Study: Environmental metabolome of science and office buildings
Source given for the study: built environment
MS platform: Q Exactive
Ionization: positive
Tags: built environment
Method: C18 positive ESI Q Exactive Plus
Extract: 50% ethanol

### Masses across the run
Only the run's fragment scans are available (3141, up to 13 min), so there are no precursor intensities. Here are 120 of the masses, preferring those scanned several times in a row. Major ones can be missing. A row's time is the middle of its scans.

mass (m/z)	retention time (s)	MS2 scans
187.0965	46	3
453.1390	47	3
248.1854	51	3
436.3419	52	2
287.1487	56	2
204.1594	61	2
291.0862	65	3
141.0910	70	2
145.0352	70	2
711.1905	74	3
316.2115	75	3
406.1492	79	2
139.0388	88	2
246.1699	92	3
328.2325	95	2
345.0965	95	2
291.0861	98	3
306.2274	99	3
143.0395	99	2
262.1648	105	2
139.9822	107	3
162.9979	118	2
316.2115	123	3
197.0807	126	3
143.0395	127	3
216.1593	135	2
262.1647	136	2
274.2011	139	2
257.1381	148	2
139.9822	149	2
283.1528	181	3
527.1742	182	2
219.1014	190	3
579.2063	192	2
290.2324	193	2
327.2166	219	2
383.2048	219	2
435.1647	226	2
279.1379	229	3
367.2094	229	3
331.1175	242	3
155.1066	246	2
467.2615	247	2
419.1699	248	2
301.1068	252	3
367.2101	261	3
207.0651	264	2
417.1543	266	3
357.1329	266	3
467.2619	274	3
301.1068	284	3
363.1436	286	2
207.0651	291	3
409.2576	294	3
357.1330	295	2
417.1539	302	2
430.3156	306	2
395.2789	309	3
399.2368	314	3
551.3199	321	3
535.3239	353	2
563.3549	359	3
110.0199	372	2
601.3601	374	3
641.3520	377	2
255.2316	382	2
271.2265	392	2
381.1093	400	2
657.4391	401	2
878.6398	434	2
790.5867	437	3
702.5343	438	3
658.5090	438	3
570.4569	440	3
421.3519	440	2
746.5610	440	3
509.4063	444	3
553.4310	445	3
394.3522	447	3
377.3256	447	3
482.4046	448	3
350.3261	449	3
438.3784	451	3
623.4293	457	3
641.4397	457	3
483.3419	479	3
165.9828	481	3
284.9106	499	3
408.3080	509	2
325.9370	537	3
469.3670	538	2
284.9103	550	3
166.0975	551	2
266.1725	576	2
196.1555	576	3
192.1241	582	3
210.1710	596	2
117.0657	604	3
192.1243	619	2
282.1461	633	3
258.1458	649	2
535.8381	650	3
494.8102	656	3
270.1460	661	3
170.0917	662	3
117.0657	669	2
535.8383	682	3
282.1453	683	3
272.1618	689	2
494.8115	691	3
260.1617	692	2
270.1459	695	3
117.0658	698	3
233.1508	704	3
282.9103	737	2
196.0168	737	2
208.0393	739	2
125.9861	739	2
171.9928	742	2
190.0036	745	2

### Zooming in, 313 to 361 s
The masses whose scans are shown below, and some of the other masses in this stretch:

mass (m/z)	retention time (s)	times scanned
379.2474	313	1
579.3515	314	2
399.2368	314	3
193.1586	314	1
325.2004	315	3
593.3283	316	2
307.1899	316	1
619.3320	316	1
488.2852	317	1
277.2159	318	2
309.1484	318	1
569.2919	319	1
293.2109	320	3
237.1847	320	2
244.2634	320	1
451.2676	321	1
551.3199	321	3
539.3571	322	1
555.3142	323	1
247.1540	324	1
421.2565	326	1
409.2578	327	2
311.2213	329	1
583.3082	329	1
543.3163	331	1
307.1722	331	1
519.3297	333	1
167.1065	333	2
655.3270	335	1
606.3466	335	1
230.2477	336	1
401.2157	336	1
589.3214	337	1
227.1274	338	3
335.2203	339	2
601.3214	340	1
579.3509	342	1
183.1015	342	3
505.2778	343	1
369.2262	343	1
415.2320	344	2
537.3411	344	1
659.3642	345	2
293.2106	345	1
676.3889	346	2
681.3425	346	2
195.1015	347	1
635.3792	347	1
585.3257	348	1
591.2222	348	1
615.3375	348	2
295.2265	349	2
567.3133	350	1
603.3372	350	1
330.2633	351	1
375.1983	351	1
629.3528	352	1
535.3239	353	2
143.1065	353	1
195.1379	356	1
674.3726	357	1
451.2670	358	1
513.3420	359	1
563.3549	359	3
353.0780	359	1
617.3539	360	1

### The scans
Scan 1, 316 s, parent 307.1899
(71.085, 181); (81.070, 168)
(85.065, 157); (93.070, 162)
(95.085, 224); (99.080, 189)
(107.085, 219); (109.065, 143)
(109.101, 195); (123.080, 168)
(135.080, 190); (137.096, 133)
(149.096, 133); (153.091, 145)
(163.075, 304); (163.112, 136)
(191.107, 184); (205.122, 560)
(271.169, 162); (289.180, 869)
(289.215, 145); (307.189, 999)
Ion formula C18H27O4+; adduct and structure open. Estimated probability 1.00.
Peak formulas, by exact mass: 71.085 C5H11+; 81.070 C6H9+; 85.065 C5H9O+; 93.070 C7H9+; 95.085 C7H11+; 99.080 C6H11O+; 107.085 C8H11+; 109.065 C7H9O+; 109.101 C8H13+; 123.080 C8H11O+; 135.080 C9H11O+; 137.096 C9H13O+; 149.096 C10H13O+; 153.091 C9H13O2+; 163.075 C10H11O2+; 163.112 C11H15O+; 191.107 C12H15O2+; 205.122 C13H17O2+; 271.169 C18H23O2+ (2 H2O lost); 289.180 C18H25O3+ (H2O lost); 307.189 precursor

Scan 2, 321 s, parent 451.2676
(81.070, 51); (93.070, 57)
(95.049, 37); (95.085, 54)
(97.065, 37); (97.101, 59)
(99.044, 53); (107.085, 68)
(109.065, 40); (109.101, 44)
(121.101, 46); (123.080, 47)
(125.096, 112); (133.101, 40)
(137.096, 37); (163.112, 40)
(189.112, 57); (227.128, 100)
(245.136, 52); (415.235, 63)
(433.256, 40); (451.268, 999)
Ion formula C25H39O7+; adduct and structure open. Estimated probability 0.93.
Peak formulas, by exact mass: 81.070 C6H9+; 93.070 C7H9+; 95.049 C6H7O+; 95.085 C7H11+; 97.065 C6H9O+; 97.101 C7H13+; 99.044 C5H7O2+; 107.085 C8H11+; 109.065 C7H9O+; 109.101 C8H13+; 121.101 C9H13+; 123.080 C8H11O+; 133.101 C10H13+; 137.096 C9H13O+; 163.112 C11H15O+; 189.112 C9H17O4+; 227.128 C12H19O4+; 451.268 precursor

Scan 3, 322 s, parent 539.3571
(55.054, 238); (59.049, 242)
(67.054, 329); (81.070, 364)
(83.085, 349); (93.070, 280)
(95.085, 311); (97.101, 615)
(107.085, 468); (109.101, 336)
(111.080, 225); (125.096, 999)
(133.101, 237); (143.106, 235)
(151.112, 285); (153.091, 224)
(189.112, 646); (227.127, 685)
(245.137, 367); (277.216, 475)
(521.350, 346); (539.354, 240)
Best ion formula, uncertain: C30H51O8+. Estimated probability 0.88.
Peak formulas, by exact mass: 55.054 C4H7+; 59.049 C3H7O+; 67.054 C5H7+; 81.070 C6H9+; 83.085 C6H11+; 93.070 C7H9+; 95.085 C7H11+; 97.101 C7H13+; 107.085 C8H11+; 109.101 C8H13+; 111.080 C7H11O+; 133.101 C10H13+; 143.106 C8H15O2+; 151.112 C10H15O+; 153.091 C9H13O2+; 189.112 C9H17O4+; 227.127 C12H19O4+; 245.137 C12H21O5+; 277.216 C18H29O2+; 539.354 precursor

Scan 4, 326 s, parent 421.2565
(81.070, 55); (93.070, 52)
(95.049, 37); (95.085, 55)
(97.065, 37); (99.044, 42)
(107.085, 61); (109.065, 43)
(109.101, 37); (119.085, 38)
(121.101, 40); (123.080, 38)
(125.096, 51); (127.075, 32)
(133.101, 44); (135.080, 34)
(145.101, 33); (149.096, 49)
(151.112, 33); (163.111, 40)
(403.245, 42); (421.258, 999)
Ion formula C24H37O6+; adduct and structure open. Estimated probability 0.96.
Peak formulas, by exact mass: 81.070 C6H9+; 93.070 C7H9+; 95.049 C6H7O+; 95.085 C7H11+; 97.065 C6H9O+; 99.044 C5H7O2+; 107.085 C8H11+; 109.065 C7H9O+; 109.101 C8H13+; 119.085 C9H11+; 121.101 C9H13+; 123.080 C8H11O+; 127.075 C7H11O2+; 133.101 C10H13+; 135.080 C9H11O+; 145.101 C11H13+; 149.096 C10H13O+; 151.112 C10H15O+; 163.111 C11H15O+; 421.258 precursor

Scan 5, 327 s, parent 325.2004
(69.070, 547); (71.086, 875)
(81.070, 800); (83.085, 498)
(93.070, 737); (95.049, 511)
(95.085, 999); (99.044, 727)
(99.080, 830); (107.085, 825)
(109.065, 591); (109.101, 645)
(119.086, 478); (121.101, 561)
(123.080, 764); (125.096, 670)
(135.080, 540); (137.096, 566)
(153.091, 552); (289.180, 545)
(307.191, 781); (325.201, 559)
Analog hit: FA 18:3;O2 | [M+H-H2O]+ | delta +31.9898 | +O2. That gives C18H29O5+. The scaffold is a hypothesis.
Peak formulas, by exact mass: 69.070 C5H9+; 81.070 C6H9+; 83.085 C6H11+; 93.070 C7H9+; 95.049 C6H7O+; 95.085 C7H11+; 99.044 C5H7O2+; 107.085 C8H11+; 109.065 C7H9O+; 109.101 C8H13+; 119.086 C9H11+; 121.101 C9H13+; 123.080 C8H11O+; 135.080 C9H11O+; 137.096 C9H13O+; 153.091 C9H13O2+; 307.191 C18H27O4+ (H2O lost); 325.201 precursor

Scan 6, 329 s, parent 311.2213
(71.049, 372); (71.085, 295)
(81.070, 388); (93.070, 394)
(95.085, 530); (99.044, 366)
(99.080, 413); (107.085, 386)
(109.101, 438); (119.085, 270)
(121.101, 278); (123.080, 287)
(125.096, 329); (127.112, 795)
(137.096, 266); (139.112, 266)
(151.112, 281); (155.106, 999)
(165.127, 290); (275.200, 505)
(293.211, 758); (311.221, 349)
Ion formula C18H31O4+; adduct and structure open. Estimated probability 1.00.
Peak formulas, by exact mass: 71.049 C4H7O+; 71.085 C5H11+; 81.070 C6H9+; 93.070 C7H9+; 95.085 C7H11+; 99.044 C5H7O2+; 99.080 C6H11O+; 107.085 C8H11+; 109.101 C8H13+; 119.085 C9H11+; 121.101 C9H13+; 123.080 C8H11O+; 127.112 C8H15O+; 137.096 C9H13O+; 139.112 C9H15O+; 151.112 C10H15O+; 155.106 C9H15O2+; 165.127 C11H17O+; 275.200 C18H27O2+ (2 H2O lost); 293.211 C18H29O3+ (H2O lost); 311.221 precursor

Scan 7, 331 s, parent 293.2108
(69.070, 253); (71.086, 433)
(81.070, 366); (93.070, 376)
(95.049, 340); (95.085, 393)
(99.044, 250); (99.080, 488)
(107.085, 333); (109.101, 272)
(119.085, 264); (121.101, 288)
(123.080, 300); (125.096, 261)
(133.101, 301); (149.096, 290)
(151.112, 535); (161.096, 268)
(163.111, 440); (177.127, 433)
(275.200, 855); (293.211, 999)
Ion formula C18H29O3+; adduct and structure open. Estimated probability 1.00.
Peak formulas, by exact mass: 69.070 C5H9+; 71.086 C5H11+; 81.070 C6H9+; 93.070 C7H9+; 95.049 C6H7O+; 95.085 C7H11+; 99.044 C5H7O2+; 99.080 C6H11O+; 107.085 C8H11+; 109.101 C8H13+; 119.085 C9H11+; 121.101 C9H13+; 123.080 C8H11O+; 133.101 C10H13+; 149.096 C10H13O+; 151.112 C10H15O+; 161.096 C11H13O+; 163.111 C11H15O+; 177.127 C12H17O+; 275.200 C18H27O2+ (H2O lost); 293.211 precursor

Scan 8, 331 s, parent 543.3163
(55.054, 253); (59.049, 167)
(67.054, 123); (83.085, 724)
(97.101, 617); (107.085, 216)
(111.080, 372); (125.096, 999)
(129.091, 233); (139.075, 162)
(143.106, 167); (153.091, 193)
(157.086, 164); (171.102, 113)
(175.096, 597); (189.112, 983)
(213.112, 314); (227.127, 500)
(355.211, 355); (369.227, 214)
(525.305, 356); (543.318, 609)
Best ion formula, uncertain: C28H47O10+. Estimated probability 0.88.
Peak formulas, by exact mass: 55.054 C4H7+; 59.049 C3H7O+; 67.054 C5H7+; 83.085 C6H11+; 97.101 C7H13+; 107.085 C8H11+; 111.080 C7H11O+; 129.091 C7H13O2+; 139.075 C8H11O2+; 143.106 C8H15O2+; 153.091 C9H13O2+; 157.086 C8H13O3+; 171.102 C9H15O3+; 175.096 C8H15O4+; 189.112 C9H17O4+; 213.112 C11H17O4+; 227.127 C12H19O4+; 355.211 C19H31O6+; 369.227 C20H33O6+; 525.305 C28H45O9+ (H2O lost); 543.318 precursor

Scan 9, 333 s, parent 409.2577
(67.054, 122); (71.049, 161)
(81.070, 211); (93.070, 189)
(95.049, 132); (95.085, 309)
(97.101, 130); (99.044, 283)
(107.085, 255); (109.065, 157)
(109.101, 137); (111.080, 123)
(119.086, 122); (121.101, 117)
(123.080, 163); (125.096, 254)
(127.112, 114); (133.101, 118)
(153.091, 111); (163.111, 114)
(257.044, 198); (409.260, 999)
Precursor ion composition C23H37O6+; no structure assigned.
Peak formulas, by exact mass: 67.054 C5H7+; 71.049 C4H7O+; 81.070 C6H9+; 93.070 C7H9+; 95.049 C6H7O+; 95.085 C7H11+; 97.101 C7H13+; 99.044 C5H7O2+; 107.085 C8H11+; 109.065 C7H9O+; 109.101 C8H13+; 111.080 C7H11O+; 119.086 C9H11+; 121.101 C9H13+; 123.080 C8H11O+; 127.112 C8H15O+; 133.101 C10H13+; 153.091 C9H13O2+; 163.111 C11H15O+; 409.260 precursor

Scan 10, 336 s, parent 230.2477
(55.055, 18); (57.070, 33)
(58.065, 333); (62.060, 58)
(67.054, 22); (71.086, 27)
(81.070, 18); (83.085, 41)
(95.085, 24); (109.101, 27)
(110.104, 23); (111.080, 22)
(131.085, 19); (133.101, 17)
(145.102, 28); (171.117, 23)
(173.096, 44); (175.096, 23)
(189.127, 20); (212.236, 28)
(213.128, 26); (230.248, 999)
Likely formula C14H31NO ([M+H]+, ion C14H32NO+). Estimated probability 0.82.
Peak formulas, by exact mass: 55.055 C4H7+; 57.070 C4H9+; 58.065 C3H8N+; 62.060 C2H8NO+; 67.054 C5H7+; 71.086 C5H11+; 81.070 C6H9+; 83.085 C6H11+; 95.085 C7H11+; 109.101 C8H13+; 212.236 C14H30N+ (H2O lost); 230.248 precursor

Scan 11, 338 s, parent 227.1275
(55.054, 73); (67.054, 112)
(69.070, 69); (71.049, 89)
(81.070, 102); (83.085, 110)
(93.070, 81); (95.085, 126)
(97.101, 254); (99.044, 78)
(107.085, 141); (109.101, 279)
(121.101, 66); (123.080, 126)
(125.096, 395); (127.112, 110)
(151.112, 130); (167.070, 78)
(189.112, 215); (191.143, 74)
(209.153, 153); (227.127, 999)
Ion formula C12H19O4+; adduct and structure open. May be an in-source fragment. Estimated probability 0.99.
Peak formulas, by exact mass: 55.054 C4H7+; 67.054 C5H7+; 69.070 C5H9+; 71.049 C4H7O+; 81.070 C6H9+; 83.085 C6H11+; 93.070 C7H9+; 95.085 C7H11+; 97.101 C7H13+; 99.044 C5H7O2+; 107.085 C8H11+; 109.101 C8H13+; 121.101 C9H13+; 123.080 C8H11O+; 127.112 C8H15O+; 151.112 C10H15O+ (C2H4O3 lost); 167.070 C9H11O3+ (C3H8O lost); 189.112 C9H17O4+ (C3H2 lost); 227.127 precursor

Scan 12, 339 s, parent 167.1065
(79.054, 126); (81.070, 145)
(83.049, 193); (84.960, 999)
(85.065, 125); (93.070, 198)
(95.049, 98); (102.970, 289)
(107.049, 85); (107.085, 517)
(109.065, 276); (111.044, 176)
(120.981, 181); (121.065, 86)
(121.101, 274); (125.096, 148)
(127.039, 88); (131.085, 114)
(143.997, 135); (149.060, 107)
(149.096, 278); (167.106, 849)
Likely formula C10H14O2 ([M+H]+, ion C10H15O2+). Estimated probability 0.82.
Peak formulas, by exact mass: 79.054 C6H7+ (C4H8O2 lost); 81.070 C6H9+ (C4H6O2 lost); 83.049 C5H7O+ (C5H8O lost); 85.065 C5H9O+ (C5H6O lost); 93.070 C7H9+ (C3H6O2 lost); 95.049 C6H7O+ (C4H8O lost); 107.049 C7H7O+ (C3H8O lost); 107.085 C8H11+ (C2H4O2 lost); 109.065 C7H9O+ (C3H6O lost); 111.044 C6H7O2+ (C4H8 lost); 121.065 C8H9O+ (C2H6O lost); 121.101 C9H13+ (CH2O2 lost); 131.085 C10H11+ (2 H2O lost); 149.096 C10H13O+ (H2O lost); 167.106 precursor

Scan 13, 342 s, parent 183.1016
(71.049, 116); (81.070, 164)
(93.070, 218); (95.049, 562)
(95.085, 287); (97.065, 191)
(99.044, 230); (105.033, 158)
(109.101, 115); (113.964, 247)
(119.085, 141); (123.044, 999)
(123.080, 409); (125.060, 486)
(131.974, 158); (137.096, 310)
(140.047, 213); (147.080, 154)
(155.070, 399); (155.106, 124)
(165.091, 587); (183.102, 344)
Ion formula C10H15O3+; adduct and structure open. Estimated probability 1.00.
Peak formulas, by exact mass: 71.049 C4H7O+; 81.070 C6H9+; 93.070 C7H9+ (C3H6O3 lost); 95.049 C6H7O+ (C4H8O2 lost); 95.085 C7H11+ (C3H4O3 lost); 97.065 C6H9O+ (C4H6O2 lost); 99.044 C5H7O2+ (C5H8O lost); 105.033 C7H5O+; 109.101 C8H13+ (C2H2O3 lost); 119.085 C9H11+ (CH2O2 + H2O lost); 123.044 C7H7O2+ (C3H8O lost); 123.080 C8H11O+ (C2H4O2 lost); 125.060 C7H9O2+ (C3H6O lost); 137.096 C9H13O+ (CH2O2 lost); 140.047 C7H8O3+•; 147.080 C10H11O+ (2 H2O lost); 155.070 C8H11O3+ (C2H4 lost); 155.106 C9H15O2+ (CO lost); 165.091 C10H13O2+ (H2O lost); 183.102 precursor

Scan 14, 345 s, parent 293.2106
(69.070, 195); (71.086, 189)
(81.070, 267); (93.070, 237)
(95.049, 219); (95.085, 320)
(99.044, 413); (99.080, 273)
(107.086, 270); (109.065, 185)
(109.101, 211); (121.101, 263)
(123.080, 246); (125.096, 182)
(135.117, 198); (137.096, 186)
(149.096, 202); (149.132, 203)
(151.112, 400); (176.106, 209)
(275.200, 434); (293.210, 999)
Ion formula C18H29O3+; adduct and structure open. Estimated probability 1.00.
Peak formulas, by exact mass: 69.070 C5H9+; 71.086 C5H11+; 81.070 C6H9+; 93.070 C7H9+; 95.049 C6H7O+; 95.085 C7H11+; 99.044 C5H7O2+; 99.080 C6H11O+; 107.086 C8H11+; 109.065 C7H9O+; 109.101 C8H13+; 121.101 C9H13+; 123.080 C8H11O+; 135.117 C10H15+; 137.096 C9H13O+; 149.096 C10H13O+; 149.132 C11H17+; 151.112 C10H15O+; 275.200 C18H27O2+ (H2O lost); 293.210 precursor

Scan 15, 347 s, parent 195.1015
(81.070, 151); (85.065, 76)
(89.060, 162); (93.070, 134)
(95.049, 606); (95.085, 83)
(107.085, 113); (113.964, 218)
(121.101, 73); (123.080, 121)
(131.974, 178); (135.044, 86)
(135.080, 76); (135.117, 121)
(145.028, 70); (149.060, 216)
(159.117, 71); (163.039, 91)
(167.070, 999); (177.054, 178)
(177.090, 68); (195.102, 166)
Ion formula C11H15O3+; adduct and structure open. Estimated probability 1.00.
Peak formulas, by exact mass: 81.070 C6H9+; 85.065 C5H9O+; 93.070 C7H9+; 95.049 C6H7O+; 95.085 C7H11+; 107.085 C8H11+ (C3H4O3 lost); 121.101 C9H13+ (C2H2O3 lost); 123.080 C8H11O+ (C3H4O2 lost); 135.044 C8H7O2+ (C3H8O lost); 135.080 C9H11O+ (C2H4O2 lost); 149.060 C9H9O2+ (C2H6O lost); 167.070 C9H11O3+ (C2H4 lost); 177.090 C11H13O2+ (H2O lost); 195.102 precursor

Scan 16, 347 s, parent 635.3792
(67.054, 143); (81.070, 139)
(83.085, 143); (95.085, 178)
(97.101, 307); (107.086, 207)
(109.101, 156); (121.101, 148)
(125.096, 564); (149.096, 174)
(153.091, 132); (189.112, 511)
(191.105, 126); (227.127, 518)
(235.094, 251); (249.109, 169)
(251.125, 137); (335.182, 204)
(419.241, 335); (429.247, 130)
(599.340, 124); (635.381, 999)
Low-mass fragments fit 153.091 C9H13O2+, 149.096 C10H13O+, 121.101 C9H13+, 109.101 C8H13+, 107.086 C8H11+, 97.101 C7H13+, 95.085 C7H11+, 83.085 C6H11+, 81.070 C6H9+, 67.054 C5H7+. No formula scored well. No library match.

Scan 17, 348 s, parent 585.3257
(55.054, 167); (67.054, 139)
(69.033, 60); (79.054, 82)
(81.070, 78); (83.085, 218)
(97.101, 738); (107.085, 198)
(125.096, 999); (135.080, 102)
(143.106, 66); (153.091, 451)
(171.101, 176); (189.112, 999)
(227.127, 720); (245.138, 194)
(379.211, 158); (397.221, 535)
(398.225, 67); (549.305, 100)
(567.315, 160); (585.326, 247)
Best ion formula, uncertain: C30H49O11+.
Peak formulas, by exact mass: 55.054 C4H7+; 67.054 C5H7+; 69.033 C4H5O+; 79.054 C6H7+; 81.070 C6H9+; 83.085 C6H11+; 97.101 C7H13+; 107.085 C8H11+; 135.080 C9H11O+; 143.106 C8H15O2+; 153.091 C9H13O2+; 171.101 C9H15O3+; 189.112 C9H17O4+; 227.127 C12H19O4+; 245.138 C12H21O5+; 379.211 C21H31O6+; 397.221 C21H33O7+; 549.305 C30H45O9+ (2 H2O lost); 567.315 C30H47O10+ (H2O lost); 585.326 precursor

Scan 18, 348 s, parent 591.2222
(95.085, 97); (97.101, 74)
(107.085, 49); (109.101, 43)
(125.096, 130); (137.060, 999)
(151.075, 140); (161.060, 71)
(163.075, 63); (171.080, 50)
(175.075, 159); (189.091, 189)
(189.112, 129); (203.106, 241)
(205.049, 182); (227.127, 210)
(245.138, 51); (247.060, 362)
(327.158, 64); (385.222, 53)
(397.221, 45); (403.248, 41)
Ranked ion formulas (unconfirmed): C33H35O10+ 0.83. The first would be C33H34O10 as [M+H]+. Assuming C33H35O10+: assigned product ions: 327.158 C20H23O4+, 247.060 C13H11O5+, 245.138 C12H21O5+, 227.127 C12H19O4+, 205.049 C11H9O4+, 203.106 C13H15O2+, 189.112 C9H17O4+, 189.091 C12H13O2+, 175.075 C11H11O2+, 171.080 C12H11O+, 163.075 C10H11O2+, 161.060 C10H9O2+, 151.075 C9H11O2+, 137.060 C8H9O2+, 109.101 C8H13+, 107.085 C8H11+, 97.101 C7H13+, 95.085 C7H11+. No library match.

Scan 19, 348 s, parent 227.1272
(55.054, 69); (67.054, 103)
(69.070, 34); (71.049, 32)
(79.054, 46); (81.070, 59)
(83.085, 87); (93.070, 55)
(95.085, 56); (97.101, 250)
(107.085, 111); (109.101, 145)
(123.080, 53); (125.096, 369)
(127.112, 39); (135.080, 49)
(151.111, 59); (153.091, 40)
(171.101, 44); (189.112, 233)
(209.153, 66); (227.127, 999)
Ion formula C12H19O4+; adduct and structure open. Estimated probability 0.99.
Peak formulas, by exact mass: 55.054 C4H7+; 67.054 C5H7+; 69.070 C5H9+; 71.049 C4H7O+; 79.054 C6H7+; 81.070 C6H9+; 83.085 C6H11+; 93.070 C7H9+; 95.085 C7H11+; 97.101 C7H13+; 107.085 C8H11+; 109.101 C8H13+; 123.080 C8H11O+; 127.112 C8H15O+; 135.080 C9H11O+ (C3H8O3 lost); 151.111 C10H15O+ (C2H4O3 lost); 153.091 C9H13O2+ (C3H6O2 lost); 171.101 C9H15O3+ (C3H4O lost); 189.112 C9H17O4+ (C3H2 lost); 227.127 precursor

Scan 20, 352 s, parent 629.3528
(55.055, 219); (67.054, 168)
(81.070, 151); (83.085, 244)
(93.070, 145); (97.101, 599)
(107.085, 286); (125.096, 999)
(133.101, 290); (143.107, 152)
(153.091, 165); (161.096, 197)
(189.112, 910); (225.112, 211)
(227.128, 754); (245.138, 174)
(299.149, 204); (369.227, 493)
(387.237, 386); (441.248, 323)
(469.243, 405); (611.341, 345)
Level 4: C32H52O12 | [M+H]+.
Peak formulas, by exact mass: 55.055 C4H7+; 67.054 C5H7+; 81.070 C6H9+; 83.085 C6H11+; 93.070 C7H9+; 97.101 C7H13+; 107.085 C8H11+; 133.101 C10H13+; 143.107 C8H15O2+; 153.091 C9H13O2+; 161.096 C11H13O+; 189.112 C9H17O4+; 225.112 C12H17O4+; 227.128 C12H19O4+; 245.138 C12H21O5+; 299.149 C15H23O6+; 369.227 C20H33O6+; 387.237 C20H35O7+; 441.248 C23H37O8+; 469.243 C24H37O9+; 611.341 C32H51O11+ (H2O lost)

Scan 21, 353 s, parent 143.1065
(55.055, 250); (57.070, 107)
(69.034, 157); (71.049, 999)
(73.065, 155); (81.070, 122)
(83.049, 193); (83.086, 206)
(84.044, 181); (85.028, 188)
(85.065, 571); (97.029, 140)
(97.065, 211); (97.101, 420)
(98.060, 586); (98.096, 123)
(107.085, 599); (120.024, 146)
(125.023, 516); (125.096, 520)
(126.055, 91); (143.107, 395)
Ion formula C8H15O2+; adduct and structure open. Estimated probability 1.00.
Peak formulas, by exact mass: 55.055 C4H7+ (C4H8O2 lost); 57.070 C4H9+ (C4H6O2 lost); 69.034 C4H5O+ (C4H10O lost); 71.049 C4H7O+ (C4H8O lost); 73.065 C4H9O+ (C4H6O lost); 81.070 C6H9+ (C2H6O2 lost); 83.049 C5H7O+ (C3H8O lost); 83.086 C6H11+ (C2H4O2 lost); 85.028 C4H5O2+ (C4H10 lost); 85.065 C5H9O+ (C3H6O lost); 97.065 C6H9O+ (C2H6O lost); 97.101 C7H13+ (CH2O2 lost); 107.085 C8H11+ (2 H2O lost); 143.107 precursor

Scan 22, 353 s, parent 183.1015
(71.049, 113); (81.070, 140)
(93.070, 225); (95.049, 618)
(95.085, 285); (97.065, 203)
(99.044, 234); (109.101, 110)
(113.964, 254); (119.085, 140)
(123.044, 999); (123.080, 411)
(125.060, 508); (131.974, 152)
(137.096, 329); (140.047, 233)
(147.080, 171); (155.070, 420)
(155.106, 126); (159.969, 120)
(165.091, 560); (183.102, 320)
Ion formula C10H15O3+; adduct and structure open. Estimated probability 1.00.
Peak formulas, by exact mass: 71.049 C4H7O+; 81.070 C6H9+; 93.070 C7H9+ (C3H6O3 lost); 95.049 C6H7O+ (C4H8O2 lost); 95.085 C7H11+ (C3H4O3 lost); 97.065 C6H9O+ (C4H6O2 lost); 99.044 C5H7O2+ (C5H8O lost); 109.101 C8H13+ (C2H2O3 lost); 119.085 C9H11+ (CH2O2 + H2O lost); 123.044 C7H7O2+ (C3H8O lost); 123.080 C8H11O+ (C2H4O2 lost); 125.060 C7H9O2+ (C3H6O lost); 137.096 C9H13O+ (CH2O2 lost); 140.047 C7H8O3+•; 147.080 C10H11O+ (2 H2O lost); 155.070 C8H11O3+ (C2H4 lost); 155.106 C9H15O2+ (CO lost); 165.091 C10H13O2+ (H2O lost); 183.102 precursor

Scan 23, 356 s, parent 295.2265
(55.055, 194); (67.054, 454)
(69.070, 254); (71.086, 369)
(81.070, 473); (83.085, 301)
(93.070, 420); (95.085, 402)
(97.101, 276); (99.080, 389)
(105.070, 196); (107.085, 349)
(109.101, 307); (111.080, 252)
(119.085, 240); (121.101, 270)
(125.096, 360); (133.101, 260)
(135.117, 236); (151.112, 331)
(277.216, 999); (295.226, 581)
Ion formula C18H31O3+; adduct and structure open. Estimated probability 1.00.
Peak formulas, by exact mass: 55.055 C4H7+; 67.054 C5H7+; 69.070 C5H9+; 71.086 C5H11+; 81.070 C6H9+; 83.085 C6H11+; 93.070 C7H9+; 95.085 C7H11+; 97.101 C7H13+; 99.080 C6H11O+; 105.070 C8H9+; 107.085 C8H11+; 109.101 C8H13+; 111.080 C7H11O+; 119.085 C9H11+; 121.101 C9H13+; 133.101 C10H13+; 135.117 C10H15+; 151.112 C10H15O+; 277.216 C18H29O2+ (H2O lost); 295.226 precursor

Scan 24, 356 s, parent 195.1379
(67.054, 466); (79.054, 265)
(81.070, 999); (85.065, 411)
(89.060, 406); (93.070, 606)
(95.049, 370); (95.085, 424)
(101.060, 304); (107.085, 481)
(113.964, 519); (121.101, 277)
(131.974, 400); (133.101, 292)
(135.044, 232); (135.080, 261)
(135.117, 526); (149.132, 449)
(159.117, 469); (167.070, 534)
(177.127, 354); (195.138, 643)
Ion formula C12H19O2+; adduct and structure open. Estimated probability 1.00.
Peak formulas, by exact mass: 67.054 C5H7+; 79.054 C6H7+; 81.070 C6H9+; 85.065 C5H9O+; 93.070 C7H9+; 95.049 C6H7O+; 95.085 C7H11+; 101.060 C5H9O2+ (C7H10 lost); 107.085 C8H11+ (C4H8O2 lost); 121.101 C9H13+ (C3H6O2 lost); 133.101 C10H13+ (C2H6O2 lost); 135.080 C9H11O+ (C3H8O lost); 135.117 C10H15+ (C2H4O2 lost); 149.132 C11H17+ (CH2O2 lost); 159.117 C12H15+ (2 H2O lost); 177.127 C12H17O+ (H2O lost); 195.138 precursor

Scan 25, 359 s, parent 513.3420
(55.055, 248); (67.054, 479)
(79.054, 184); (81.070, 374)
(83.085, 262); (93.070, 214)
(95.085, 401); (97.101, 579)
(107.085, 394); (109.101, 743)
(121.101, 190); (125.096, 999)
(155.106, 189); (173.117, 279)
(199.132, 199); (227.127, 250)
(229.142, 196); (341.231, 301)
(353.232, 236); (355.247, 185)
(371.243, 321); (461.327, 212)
Ion C28H49O8+; neutral C28H48O8, RDBE 5; structure open.
Peak formulas, by exact mass: 55.055 C4H7+; 67.054 C5H7+; 79.054 C6H7+; 81.070 C6H9+; 83.085 C6H11+; 93.070 C7H9+; 95.085 C7H11+; 97.101 C7H13+; 107.085 C8H11+; 109.101 C8H13+; 121.101 C9H13+; 155.106 C9H15O2+; 173.117 C9H17O3+; 199.132 C11H19O3+; 227.127 C12H19O4+; 229.142 C12H21O4+; 341.231 C19H33O5+; 353.232 C20H33O5+; 355.247 C20H35O5+; 371.243 C20H35O6+

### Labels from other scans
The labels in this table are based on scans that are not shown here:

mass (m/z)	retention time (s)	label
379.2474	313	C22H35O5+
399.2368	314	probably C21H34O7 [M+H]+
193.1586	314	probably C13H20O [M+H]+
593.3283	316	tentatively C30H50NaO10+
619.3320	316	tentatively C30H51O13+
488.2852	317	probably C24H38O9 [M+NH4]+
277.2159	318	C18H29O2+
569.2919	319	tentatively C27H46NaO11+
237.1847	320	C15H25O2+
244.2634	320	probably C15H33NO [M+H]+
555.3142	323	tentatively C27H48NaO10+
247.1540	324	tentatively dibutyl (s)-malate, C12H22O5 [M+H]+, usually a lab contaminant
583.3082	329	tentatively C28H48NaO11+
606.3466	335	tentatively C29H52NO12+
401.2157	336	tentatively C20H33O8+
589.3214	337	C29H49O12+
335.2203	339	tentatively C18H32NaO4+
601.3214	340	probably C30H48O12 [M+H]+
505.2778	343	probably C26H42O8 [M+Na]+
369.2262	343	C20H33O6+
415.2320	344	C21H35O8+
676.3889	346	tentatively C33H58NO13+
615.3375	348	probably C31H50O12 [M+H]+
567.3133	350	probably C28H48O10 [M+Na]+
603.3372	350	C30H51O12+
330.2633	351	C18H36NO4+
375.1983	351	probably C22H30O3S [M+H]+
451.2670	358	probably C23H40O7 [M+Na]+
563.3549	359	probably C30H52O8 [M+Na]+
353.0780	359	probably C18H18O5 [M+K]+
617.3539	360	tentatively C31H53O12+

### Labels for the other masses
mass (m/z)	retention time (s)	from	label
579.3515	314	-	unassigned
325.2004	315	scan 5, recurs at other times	C18H29O5+ (perhaps background, or a peak's tail)
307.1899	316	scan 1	C18H27O4+
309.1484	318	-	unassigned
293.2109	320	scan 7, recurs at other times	C18H29O3+ (perhaps background, or a peak's tail)
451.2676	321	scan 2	C25H39O7+
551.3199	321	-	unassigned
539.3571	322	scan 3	tentatively C30H51O8+
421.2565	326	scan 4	C24H37O6+
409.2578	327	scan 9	C23H37O6+
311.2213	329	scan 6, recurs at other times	C18H31O4+ (perhaps background, or a peak's tail)
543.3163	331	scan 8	tentatively C28H47O10+
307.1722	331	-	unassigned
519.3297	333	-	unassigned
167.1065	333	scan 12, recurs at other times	probably C10H14O2 [M+H]+ (perhaps background, or a peak's tail)
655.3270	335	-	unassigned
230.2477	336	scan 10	probably C14H31NO [M+H]+
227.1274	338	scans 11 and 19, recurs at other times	C12H19O4+ (perhaps background, or a peak's tail)
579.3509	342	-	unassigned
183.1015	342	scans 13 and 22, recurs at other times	C10H15O3+ (perhaps background, or a peak's tail)
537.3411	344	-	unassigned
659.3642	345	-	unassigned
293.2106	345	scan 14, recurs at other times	C18H29O3+ (perhaps background, or a peak's tail)
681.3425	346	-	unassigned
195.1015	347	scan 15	C11H15O3+
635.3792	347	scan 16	unassigned
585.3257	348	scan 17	tentatively C30H49O11+
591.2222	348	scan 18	unassigned
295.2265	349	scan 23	C18H31O3+
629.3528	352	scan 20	probably C32H52O12 [M+H]+
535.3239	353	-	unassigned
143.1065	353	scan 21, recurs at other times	C8H15O2+ (perhaps background, or a peak's tail)
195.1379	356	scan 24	C12H19O2+
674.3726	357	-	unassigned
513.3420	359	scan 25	C28H49O8+